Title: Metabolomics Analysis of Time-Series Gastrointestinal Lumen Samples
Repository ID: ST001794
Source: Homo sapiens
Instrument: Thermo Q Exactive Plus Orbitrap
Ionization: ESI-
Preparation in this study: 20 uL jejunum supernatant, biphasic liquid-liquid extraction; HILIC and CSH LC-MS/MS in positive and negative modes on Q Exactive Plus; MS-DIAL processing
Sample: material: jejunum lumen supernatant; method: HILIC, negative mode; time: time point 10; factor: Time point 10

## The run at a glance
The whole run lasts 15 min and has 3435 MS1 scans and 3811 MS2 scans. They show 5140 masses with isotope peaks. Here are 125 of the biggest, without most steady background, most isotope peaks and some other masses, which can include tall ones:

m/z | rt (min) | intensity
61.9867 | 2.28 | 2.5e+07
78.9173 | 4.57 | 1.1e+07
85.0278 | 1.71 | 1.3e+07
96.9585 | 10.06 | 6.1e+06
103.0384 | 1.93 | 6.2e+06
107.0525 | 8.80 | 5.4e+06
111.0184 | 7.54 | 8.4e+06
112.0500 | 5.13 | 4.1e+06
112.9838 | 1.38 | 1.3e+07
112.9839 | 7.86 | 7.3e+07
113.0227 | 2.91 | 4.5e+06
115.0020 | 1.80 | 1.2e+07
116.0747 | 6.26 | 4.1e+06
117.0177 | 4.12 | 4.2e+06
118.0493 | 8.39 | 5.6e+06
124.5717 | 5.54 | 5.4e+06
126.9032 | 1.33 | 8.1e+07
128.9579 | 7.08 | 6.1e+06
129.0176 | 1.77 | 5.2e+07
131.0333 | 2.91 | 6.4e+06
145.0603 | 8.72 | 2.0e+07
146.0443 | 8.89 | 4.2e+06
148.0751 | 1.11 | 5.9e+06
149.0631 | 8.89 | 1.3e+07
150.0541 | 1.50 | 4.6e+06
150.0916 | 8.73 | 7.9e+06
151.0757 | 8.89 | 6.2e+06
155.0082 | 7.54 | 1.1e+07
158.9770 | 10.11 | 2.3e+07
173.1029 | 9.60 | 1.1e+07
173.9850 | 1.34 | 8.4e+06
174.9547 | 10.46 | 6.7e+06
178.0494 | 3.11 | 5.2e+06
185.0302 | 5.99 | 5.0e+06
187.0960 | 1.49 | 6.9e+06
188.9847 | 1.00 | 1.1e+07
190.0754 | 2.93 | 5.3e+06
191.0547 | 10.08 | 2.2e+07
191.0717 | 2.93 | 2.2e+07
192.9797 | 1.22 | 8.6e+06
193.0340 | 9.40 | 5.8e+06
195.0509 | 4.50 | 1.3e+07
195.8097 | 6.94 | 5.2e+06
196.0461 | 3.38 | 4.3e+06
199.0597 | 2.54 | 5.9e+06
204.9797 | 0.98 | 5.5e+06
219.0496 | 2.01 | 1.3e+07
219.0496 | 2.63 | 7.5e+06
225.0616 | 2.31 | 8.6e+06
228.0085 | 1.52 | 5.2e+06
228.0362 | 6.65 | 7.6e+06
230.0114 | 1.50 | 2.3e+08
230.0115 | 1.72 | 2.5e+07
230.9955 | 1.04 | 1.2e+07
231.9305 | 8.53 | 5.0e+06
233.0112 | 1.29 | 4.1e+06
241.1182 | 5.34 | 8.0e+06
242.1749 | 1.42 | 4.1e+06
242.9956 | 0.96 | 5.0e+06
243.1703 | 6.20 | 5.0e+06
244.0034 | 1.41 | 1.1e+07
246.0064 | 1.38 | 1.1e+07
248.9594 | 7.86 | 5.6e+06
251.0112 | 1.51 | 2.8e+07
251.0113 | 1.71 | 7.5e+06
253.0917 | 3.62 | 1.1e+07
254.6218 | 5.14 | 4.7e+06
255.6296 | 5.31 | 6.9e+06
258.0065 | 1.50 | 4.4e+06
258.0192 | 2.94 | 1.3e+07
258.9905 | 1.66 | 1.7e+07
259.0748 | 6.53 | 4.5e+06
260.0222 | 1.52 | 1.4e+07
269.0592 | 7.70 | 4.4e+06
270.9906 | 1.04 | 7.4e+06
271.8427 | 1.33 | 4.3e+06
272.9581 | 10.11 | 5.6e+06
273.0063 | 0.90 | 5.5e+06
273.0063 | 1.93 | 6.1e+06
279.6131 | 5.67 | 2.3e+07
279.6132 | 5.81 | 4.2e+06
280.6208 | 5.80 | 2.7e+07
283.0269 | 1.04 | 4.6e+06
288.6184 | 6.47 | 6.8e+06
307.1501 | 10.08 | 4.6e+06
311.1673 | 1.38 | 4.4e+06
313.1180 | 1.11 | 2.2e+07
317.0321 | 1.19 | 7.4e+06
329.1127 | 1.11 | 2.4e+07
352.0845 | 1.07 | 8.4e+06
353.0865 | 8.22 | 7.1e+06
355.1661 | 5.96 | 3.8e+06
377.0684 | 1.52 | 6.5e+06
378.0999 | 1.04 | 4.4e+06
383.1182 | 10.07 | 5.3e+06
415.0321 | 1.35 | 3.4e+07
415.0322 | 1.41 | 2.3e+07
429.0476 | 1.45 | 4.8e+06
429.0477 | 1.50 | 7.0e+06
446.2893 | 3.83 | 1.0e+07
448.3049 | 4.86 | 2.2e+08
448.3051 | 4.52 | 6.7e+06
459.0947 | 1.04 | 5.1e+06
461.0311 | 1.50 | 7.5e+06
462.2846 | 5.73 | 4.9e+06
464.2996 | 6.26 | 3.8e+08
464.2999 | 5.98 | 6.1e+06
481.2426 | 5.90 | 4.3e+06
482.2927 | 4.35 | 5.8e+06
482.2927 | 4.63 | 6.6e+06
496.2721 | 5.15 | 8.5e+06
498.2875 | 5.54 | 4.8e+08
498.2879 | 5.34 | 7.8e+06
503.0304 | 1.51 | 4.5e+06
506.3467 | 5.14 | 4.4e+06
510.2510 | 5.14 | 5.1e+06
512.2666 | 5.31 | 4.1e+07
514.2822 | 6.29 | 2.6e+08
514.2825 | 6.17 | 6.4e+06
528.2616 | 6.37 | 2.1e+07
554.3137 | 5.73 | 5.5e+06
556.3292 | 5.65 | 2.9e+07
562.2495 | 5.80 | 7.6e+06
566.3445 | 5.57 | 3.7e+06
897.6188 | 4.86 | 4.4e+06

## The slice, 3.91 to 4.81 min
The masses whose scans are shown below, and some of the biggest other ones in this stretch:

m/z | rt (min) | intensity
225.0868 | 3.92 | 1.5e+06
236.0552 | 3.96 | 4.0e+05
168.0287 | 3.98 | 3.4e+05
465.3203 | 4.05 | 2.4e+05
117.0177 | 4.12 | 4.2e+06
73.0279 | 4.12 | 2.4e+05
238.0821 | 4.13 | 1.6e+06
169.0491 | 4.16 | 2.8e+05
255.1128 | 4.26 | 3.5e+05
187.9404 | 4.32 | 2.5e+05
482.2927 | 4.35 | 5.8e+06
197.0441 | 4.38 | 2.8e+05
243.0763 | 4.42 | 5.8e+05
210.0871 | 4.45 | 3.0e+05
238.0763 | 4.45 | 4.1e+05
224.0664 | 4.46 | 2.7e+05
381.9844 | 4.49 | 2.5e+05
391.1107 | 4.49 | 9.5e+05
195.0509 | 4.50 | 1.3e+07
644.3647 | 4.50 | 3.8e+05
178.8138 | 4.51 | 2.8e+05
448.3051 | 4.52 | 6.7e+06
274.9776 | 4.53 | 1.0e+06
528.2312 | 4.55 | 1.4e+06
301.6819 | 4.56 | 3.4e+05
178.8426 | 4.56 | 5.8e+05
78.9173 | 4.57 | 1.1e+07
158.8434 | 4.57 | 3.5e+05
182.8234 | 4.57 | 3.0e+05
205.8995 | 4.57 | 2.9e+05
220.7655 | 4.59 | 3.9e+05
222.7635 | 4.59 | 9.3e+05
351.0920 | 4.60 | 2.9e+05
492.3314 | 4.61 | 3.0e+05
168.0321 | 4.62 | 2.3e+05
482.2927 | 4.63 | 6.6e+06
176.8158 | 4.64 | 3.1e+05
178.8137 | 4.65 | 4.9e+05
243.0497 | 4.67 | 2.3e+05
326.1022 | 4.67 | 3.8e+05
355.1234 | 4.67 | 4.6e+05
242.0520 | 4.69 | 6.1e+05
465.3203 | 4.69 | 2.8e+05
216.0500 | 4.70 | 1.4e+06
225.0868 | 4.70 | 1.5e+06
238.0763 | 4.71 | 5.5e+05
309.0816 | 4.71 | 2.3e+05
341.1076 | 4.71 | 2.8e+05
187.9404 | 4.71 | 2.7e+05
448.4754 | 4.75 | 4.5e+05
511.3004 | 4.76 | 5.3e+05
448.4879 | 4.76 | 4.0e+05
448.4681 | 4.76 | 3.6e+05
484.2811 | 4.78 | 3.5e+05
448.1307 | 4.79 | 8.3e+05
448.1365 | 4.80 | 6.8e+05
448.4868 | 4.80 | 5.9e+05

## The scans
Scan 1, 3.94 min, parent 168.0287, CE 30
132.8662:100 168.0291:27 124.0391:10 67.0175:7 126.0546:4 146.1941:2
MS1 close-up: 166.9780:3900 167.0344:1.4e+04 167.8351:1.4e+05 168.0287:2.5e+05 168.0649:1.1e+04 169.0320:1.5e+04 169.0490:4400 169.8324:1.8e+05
Composition C7H6NO4-; not identified further. Some main peaks are unassigned, so the spectrum may be mixed.

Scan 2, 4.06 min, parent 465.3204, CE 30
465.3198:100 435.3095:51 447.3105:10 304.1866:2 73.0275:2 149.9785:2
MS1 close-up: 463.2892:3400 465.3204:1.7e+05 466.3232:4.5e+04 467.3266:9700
Ion formula probably C27H45O6-.
Peaks:
- 465.3198 = C27H45O6- precursor
- 435.3095 = C26H43O5- loss of CH2O

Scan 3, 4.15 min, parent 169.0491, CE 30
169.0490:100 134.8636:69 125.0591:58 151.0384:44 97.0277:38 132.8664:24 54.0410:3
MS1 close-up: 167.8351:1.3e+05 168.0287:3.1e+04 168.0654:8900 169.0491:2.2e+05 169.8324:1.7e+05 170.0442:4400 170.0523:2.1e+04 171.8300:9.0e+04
Likely formula C8H10O4 ([M-H]-, ion C8H9O4-).
Peaks:
- 169.0490 = C8H9O4- precursor
- 151.0384 = C8H7O3- loss of H2O
- 125.0591 = C7H9O2- loss of CO2
- 97.0277 = C5H5O2- loss of C3H4O2
Ranked candidates for C8H10O4 [M-H]-:
- cyclohex-4-ene-1,2-dicarboxylic acid, O=C(O)C1CC=CCC1C(=O)O (8%)
- Ficifuranone B, CC1=C(CCC(=O)O)COC1=O (6%)
- none of these (86%)

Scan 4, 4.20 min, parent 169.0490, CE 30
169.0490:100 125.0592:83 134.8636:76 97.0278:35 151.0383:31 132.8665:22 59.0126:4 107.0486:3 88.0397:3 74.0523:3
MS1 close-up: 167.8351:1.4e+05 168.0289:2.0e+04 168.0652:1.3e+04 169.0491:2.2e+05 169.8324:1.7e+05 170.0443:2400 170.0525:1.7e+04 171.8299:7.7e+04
Likely formula C8H10O4 ([M-H]-, ion C8H9O4-).
Peaks:
- 169.0490 = C8H9O4- precursor
- 151.0383 = C8H7O3- loss of H2O
- 125.0592 = C7H9O2- loss of CO2
- 107.0486 = C7H7O- loss of CH2O3
- 97.0278 = C5H5O2- loss of C3H4O2
- 59.0126 = C2H3O2- loss of C6H6O2
Ranked candidates for C8H10O4 [M-H]-:
- cyclohex-4-ene-1,2-dicarboxylic acid, O=C(O)C1CC=CCC1C(=O)O (8%)
- Ficifuranone B, CC1=C(CCC(=O)O)COC1=O (6%)
- none of these (86%)

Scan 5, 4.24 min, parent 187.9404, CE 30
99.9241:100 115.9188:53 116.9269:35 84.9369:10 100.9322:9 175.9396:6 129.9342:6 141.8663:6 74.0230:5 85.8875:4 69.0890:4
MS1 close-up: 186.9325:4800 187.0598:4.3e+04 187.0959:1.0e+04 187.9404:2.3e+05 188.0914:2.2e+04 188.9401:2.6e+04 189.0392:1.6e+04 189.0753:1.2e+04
Reads as inorganic or metal-containing ion.

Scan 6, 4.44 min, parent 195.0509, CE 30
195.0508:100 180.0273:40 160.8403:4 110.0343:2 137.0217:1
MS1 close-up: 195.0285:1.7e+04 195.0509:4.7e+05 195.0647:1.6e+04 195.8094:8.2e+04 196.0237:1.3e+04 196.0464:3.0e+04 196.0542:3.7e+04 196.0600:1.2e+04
Composition C7H7N4O3-; not identified further. Likely class: Imidazopyrimidines.
Peaks:
- 195.0508 = C7H7N4O3- precursor
- 180.0273 = C6H4N4O3-•
- 110.0343 = C4H4N3O- loss of C3H3NO2

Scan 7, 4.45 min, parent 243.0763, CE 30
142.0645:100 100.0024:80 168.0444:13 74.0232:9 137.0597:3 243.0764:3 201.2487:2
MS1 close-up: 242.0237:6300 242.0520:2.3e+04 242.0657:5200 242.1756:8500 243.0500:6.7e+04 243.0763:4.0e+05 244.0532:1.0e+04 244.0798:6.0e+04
Composition C13H11N2O3-; not identified further.
Peaks:
- 243.0764 = C13H11N2O3- precursor
- 168.0444 = C11H6NO- loss of C2H5NO2
- 142.0645 = C10H8N- loss of C3H3NO3
- 100.0024 = C3H2NO3- loss of C10H9N
- 74.0232 = C2H4NO2- loss of C11H7NO

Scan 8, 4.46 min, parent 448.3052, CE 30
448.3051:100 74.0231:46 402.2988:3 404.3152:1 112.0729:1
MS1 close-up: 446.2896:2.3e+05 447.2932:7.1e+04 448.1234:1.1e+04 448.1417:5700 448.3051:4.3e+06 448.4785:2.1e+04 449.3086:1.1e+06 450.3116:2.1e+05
Composition C26H42NO5-; not identified further.
Peaks:
- 448.3051 = C26H42NO5- precursor
- 402.2988 = C25H40NO3- loss of CH2O2
- 74.0231 = C2H4NO2-

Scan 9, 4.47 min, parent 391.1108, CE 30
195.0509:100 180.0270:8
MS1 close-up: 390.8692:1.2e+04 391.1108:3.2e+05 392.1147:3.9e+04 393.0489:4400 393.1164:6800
Ion formula probably C14H15N8O6-.
Peaks:
- 195.0509 = C7H7N4O3- loss of C7H8N4O3

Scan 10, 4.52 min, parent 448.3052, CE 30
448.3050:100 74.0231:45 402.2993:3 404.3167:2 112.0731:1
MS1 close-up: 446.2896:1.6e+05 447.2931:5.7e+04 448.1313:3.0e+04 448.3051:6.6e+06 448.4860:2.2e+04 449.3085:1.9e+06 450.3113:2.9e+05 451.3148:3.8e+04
Composition C26H42NO5-; not identified further.
Peaks:
- 448.3050 = C26H42NO5- precursor
- 402.2993 = C25H40NO3- loss of CH2O2
- 74.0231 = C2H4NO2-

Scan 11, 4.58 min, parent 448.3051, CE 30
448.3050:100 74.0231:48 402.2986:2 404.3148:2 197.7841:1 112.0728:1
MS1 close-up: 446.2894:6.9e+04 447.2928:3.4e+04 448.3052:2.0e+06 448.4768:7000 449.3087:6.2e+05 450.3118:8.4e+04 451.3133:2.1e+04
Composition C26H42NO5-; not identified further. Likely class: Steroids and steroid derivatives.
Peaks:
- 448.3050 = C26H42NO5- precursor
- 402.2986 = C25H40NO3- loss of CH2O2
- 74.0231 = C2H4NO2-

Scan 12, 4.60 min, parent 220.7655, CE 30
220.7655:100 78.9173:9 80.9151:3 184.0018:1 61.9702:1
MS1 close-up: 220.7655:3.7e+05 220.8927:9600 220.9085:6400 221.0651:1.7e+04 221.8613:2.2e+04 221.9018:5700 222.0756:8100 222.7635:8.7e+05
Reads as inorganic or metal-containing ion.

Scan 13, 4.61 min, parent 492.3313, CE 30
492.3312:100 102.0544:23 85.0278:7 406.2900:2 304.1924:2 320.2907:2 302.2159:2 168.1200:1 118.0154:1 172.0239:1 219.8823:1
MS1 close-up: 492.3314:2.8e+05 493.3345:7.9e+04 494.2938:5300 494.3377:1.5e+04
Ion formula probably C28H46NO6-.
Peaks:
- 492.3312 = C28H46NO6- precursor
- 406.2900 = C24H40NO4- loss of C4H6O2
- 172.0239 = C6H6NO5-
- 102.0544 = C4H8NO2-
- 85.0278 = C4H5O2-
Ranked candidates for C28H47NO6 [M-H]-:
- CC(CCC(=O)NCCCC(=O)O)C1CCC2C3C(O)CC4CC(O)CCC4(C)C3CC(O)C12C (in silico) (6%)
- CC(CCC(=O)NCCCC(=O)O)C1CCC2C3C(O)C(O)C4CC(O)CCC4(C)C3CCC12C (in silico) (5%)
- CCC(NC(=O)CCC(C)C1CCC2C3C(O)CC4CC(O)CCC4(C)C3CC(O)C12C)C(=O)O (in silico) (5%)
- none of these (84%)

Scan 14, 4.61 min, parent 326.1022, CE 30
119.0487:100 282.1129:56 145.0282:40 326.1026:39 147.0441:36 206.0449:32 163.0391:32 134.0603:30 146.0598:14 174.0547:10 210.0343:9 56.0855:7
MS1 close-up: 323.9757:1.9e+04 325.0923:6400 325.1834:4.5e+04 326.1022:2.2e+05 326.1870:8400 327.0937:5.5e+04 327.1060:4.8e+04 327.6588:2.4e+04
[M-H]-, C18H17NO5, O=C(C=Cc1ccc(O)cc1)NC(Cc1ccc(O)cc1)C(=O)O, N-Coumaroyltyrosine [level 2] Stereochemistry is not determined.
Peaks:
- 326.1026 = C18H16NO5- precursor
- 206.0449 = C10H8NO4- (piece *C(=O)NC(Cc1ccc(O)cc1)C(=O)O)
- 174.0547 = C10H8NO2- loss of C8H8O3
- 163.0391 = C9H7O3- (piece *C(Cc1ccc(O)cc1)C(=O)O)
- 147.0441 = C9H7O2- (piece *C(=O)C=Cc1ccc(O)cc1)
- 146.0598 = C9H8NO- loss of C9H8O4
- 145.0282 = C9H5O2- (piece *C(=O)C=Cc1ccc(O)cc1)
- 134.0603 = C8H8NO- loss of C10H8O4
- 119.0487 = C8H7O- (piece *C=Cc1ccc(O)cc1)

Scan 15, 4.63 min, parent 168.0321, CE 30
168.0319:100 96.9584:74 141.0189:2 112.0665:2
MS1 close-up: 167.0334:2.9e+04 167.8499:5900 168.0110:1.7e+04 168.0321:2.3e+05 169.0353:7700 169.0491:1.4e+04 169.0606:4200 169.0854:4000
Likely formula C4H11NO4S ([M-H]-, ion C4H10NO4S-). Likely class: Organic sulfuric acids and derivatives. A better scan would help confirm this.
Peaks:
- 168.0319 = C4H10NO4S- precursor
- 96.9584 = HO4S- loss of C4H9N

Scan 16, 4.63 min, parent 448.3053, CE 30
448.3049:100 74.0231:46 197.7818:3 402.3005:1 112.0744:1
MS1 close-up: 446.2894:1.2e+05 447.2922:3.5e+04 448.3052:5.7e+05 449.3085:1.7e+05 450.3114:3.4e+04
Composition C26H42NO5-; not identified further.
Peaks:
- 448.3049 = C26H42NO5- precursor
- 74.0231 = C2H4NO2-

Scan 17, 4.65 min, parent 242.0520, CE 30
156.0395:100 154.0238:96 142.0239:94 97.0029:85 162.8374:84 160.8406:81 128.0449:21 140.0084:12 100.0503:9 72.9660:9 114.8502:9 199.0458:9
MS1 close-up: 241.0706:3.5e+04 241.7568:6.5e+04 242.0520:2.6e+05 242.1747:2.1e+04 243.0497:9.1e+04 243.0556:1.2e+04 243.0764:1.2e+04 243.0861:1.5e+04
Ion formula probably C7H8N5O5-.
Peaks:
- 199.0458 = C6H7N4O4- loss of HNCO
- 156.0395 = C5H6N3O3- loss of C2H2N2O2
- 154.0238 = C5H4N3O3- loss of C2H4N2O2
- 142.0239 = C4H4N3O3- loss of C3H4N2O2
- 140.0084 = C4H2N3O3- loss of C3H6N2O2
- 128.0449 = C4H6N3O2- loss of C3H2N2O3
- 100.0503 = C3H6N3O- loss of C4H2N2O4
- 97.0029 = C3HN2O2- loss of C4H7N3O3

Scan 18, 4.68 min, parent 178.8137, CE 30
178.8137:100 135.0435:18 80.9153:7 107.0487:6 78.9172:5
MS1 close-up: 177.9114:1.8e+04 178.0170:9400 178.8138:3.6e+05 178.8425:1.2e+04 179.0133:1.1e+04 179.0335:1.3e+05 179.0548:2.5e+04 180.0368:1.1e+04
Reads as inorganic or metal-containing ion.

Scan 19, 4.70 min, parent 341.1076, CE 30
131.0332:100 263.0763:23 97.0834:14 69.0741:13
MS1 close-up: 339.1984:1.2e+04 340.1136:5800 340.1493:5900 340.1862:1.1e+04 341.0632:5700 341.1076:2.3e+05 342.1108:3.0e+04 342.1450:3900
Ion formula probably C12H21O11-.
Peaks:
- 131.0332 = C5H7O4-

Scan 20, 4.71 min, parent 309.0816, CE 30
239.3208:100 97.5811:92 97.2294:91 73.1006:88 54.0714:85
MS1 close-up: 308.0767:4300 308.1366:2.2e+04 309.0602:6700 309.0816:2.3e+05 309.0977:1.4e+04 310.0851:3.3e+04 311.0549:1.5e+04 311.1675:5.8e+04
Ion formula probably C11H17O10-. A better scan would help confirm this. Some main peaks are unassigned, so the spectrum may be mixed.

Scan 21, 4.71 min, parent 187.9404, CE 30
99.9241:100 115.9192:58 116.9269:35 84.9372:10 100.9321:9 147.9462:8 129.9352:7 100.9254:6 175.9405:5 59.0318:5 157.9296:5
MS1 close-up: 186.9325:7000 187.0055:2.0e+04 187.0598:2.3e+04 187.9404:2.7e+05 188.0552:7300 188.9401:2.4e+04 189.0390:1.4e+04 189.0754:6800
Reads as inorganic or metal-containing ion.

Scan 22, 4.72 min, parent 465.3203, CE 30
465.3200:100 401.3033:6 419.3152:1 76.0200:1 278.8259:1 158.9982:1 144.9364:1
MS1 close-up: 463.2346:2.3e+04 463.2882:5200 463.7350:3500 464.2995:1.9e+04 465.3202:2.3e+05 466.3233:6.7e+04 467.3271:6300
Composition C27H45O6-; not identified further.
Peaks:
- 465.3200 = C27H45O6- precursor
- 401.3033 = C26H41O3- loss of CH2O2 + H2O

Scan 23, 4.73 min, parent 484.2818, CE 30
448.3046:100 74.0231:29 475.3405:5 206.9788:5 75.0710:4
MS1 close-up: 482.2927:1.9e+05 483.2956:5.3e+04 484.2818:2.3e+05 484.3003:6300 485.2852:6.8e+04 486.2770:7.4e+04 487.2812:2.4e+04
[M+Cl]- of C26H43NO5; a weak lead is Glycoursodeoxycholic acid, CC(CCC(=O)NCC(=O)O)C1CCC2C3C(O)CC4CC(O)CCC4(C)C3CCC12C or something close to it.
Peaks:
- 448.3046 = C26H42NO5- loss of HCl
- 74.0231 = C2H4NO2-

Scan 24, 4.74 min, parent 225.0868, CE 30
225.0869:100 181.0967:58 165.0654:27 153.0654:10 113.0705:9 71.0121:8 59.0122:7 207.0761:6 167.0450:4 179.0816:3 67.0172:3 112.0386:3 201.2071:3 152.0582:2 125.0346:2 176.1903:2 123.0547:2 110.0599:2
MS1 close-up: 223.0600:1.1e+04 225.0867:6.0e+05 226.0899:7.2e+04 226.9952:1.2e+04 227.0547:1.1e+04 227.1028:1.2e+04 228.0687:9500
Composition C10H13N2O4-; not identified further.
Peaks:
- 225.0869 = C10H13N2O4- precursor
- 207.0761 = C10H11N2O3- loss of H2O
- 181.0967 = C9H13N2O2- loss of CO2
- 179.0816 = C9H11N2O2- loss of CH2O2
- 167.0450 = C7H7N2O3- loss of C3H6O
- 165.0654 = C8H9N2O2- loss of C2H4O2
- 153.0654 = C7H9N2O2- loss of C3H4O2
- 113.0705 = C5H9N2O- loss of C5H4O3
- 112.0386 = C5H6NO2- loss of C5H7NO2

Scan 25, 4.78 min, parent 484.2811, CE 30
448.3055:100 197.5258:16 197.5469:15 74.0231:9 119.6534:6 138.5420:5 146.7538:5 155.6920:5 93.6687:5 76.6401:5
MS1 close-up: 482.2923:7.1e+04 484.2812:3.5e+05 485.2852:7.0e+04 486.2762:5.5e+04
Ion formula probably C26H43ClNO5-. A better scan would help confirm this.

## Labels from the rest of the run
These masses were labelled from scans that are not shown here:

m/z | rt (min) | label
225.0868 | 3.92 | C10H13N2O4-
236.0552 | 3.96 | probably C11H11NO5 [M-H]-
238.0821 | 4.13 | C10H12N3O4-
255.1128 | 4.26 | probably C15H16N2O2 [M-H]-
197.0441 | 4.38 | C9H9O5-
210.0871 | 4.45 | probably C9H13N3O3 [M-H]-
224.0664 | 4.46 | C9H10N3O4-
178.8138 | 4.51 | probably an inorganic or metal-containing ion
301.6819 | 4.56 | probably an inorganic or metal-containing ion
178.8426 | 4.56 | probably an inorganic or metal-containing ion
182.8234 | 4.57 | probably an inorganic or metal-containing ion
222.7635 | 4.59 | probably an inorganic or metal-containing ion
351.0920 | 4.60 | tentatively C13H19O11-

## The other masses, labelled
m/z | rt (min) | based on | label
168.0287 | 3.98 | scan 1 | probably C7H6NO4- (the spectrum may be mixed)
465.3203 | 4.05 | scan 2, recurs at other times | tentatively C27H45O6- (perhaps background, or a peak's tail)
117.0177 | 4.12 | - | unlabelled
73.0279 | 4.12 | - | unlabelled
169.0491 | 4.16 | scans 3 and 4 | probably C8H10O4 [M-H]-
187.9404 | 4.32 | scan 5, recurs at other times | probably an inorganic or metal-containing ion (perhaps background, or a peak's tail)
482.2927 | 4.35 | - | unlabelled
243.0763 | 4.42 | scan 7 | C13H11N2O3-
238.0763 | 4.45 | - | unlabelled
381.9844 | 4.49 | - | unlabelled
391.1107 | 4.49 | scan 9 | tentatively C14H15N8O6-
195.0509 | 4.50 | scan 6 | C7H7N4O3-
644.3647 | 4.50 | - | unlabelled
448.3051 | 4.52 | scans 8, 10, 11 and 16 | C26H42NO5-
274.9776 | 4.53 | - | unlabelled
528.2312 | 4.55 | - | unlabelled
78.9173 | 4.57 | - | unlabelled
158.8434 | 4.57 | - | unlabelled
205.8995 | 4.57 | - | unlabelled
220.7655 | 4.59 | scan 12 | probably an inorganic or metal-containing ion
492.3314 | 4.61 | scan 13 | tentatively C28H46NO6-
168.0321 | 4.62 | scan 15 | probably C4H11NO4S [M-H]-
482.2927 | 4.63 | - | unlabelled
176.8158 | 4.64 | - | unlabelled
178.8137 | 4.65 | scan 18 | probably an inorganic or metal-containing ion
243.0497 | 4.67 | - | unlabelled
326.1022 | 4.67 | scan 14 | putatively N-Coumaroyltyrosine, C18H17NO5 [M-H]-
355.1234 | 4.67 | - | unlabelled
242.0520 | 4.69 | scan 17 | tentatively C7H8N5O5-
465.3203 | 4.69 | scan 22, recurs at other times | C27H45O6- (perhaps background, or a peak's tail)
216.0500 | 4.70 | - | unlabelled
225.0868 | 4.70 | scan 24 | C10H13N2O4-
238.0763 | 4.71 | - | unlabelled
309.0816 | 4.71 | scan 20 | tentatively C11H17O10- (the spectrum may be mixed)
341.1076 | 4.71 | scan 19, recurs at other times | tentatively C12H21O11- (perhaps background, or a peak's tail)
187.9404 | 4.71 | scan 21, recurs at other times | probably an inorganic or metal-containing ion (perhaps background, or a peak's tail)
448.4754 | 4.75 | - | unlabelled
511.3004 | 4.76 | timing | probably [M+NO3]- of the molecule that gives 484.2811 (tentatively Glycoursodeoxycholic acid or an isomer)
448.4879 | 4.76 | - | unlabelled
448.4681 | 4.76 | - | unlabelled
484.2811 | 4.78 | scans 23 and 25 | tentatively Glycoursodeoxycholic acid or an isomer, C26H43NO5 [M+Cl]-
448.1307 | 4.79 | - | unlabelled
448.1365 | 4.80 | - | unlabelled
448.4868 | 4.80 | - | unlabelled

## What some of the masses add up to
- At 4.78 min, 2 masses probably come from one molecule, tentatively Glycoursodeoxycholic acid or an isomer (C26H43NO5): 484.2811 [M+Cl]- and 511.3004 [M+NO3]-.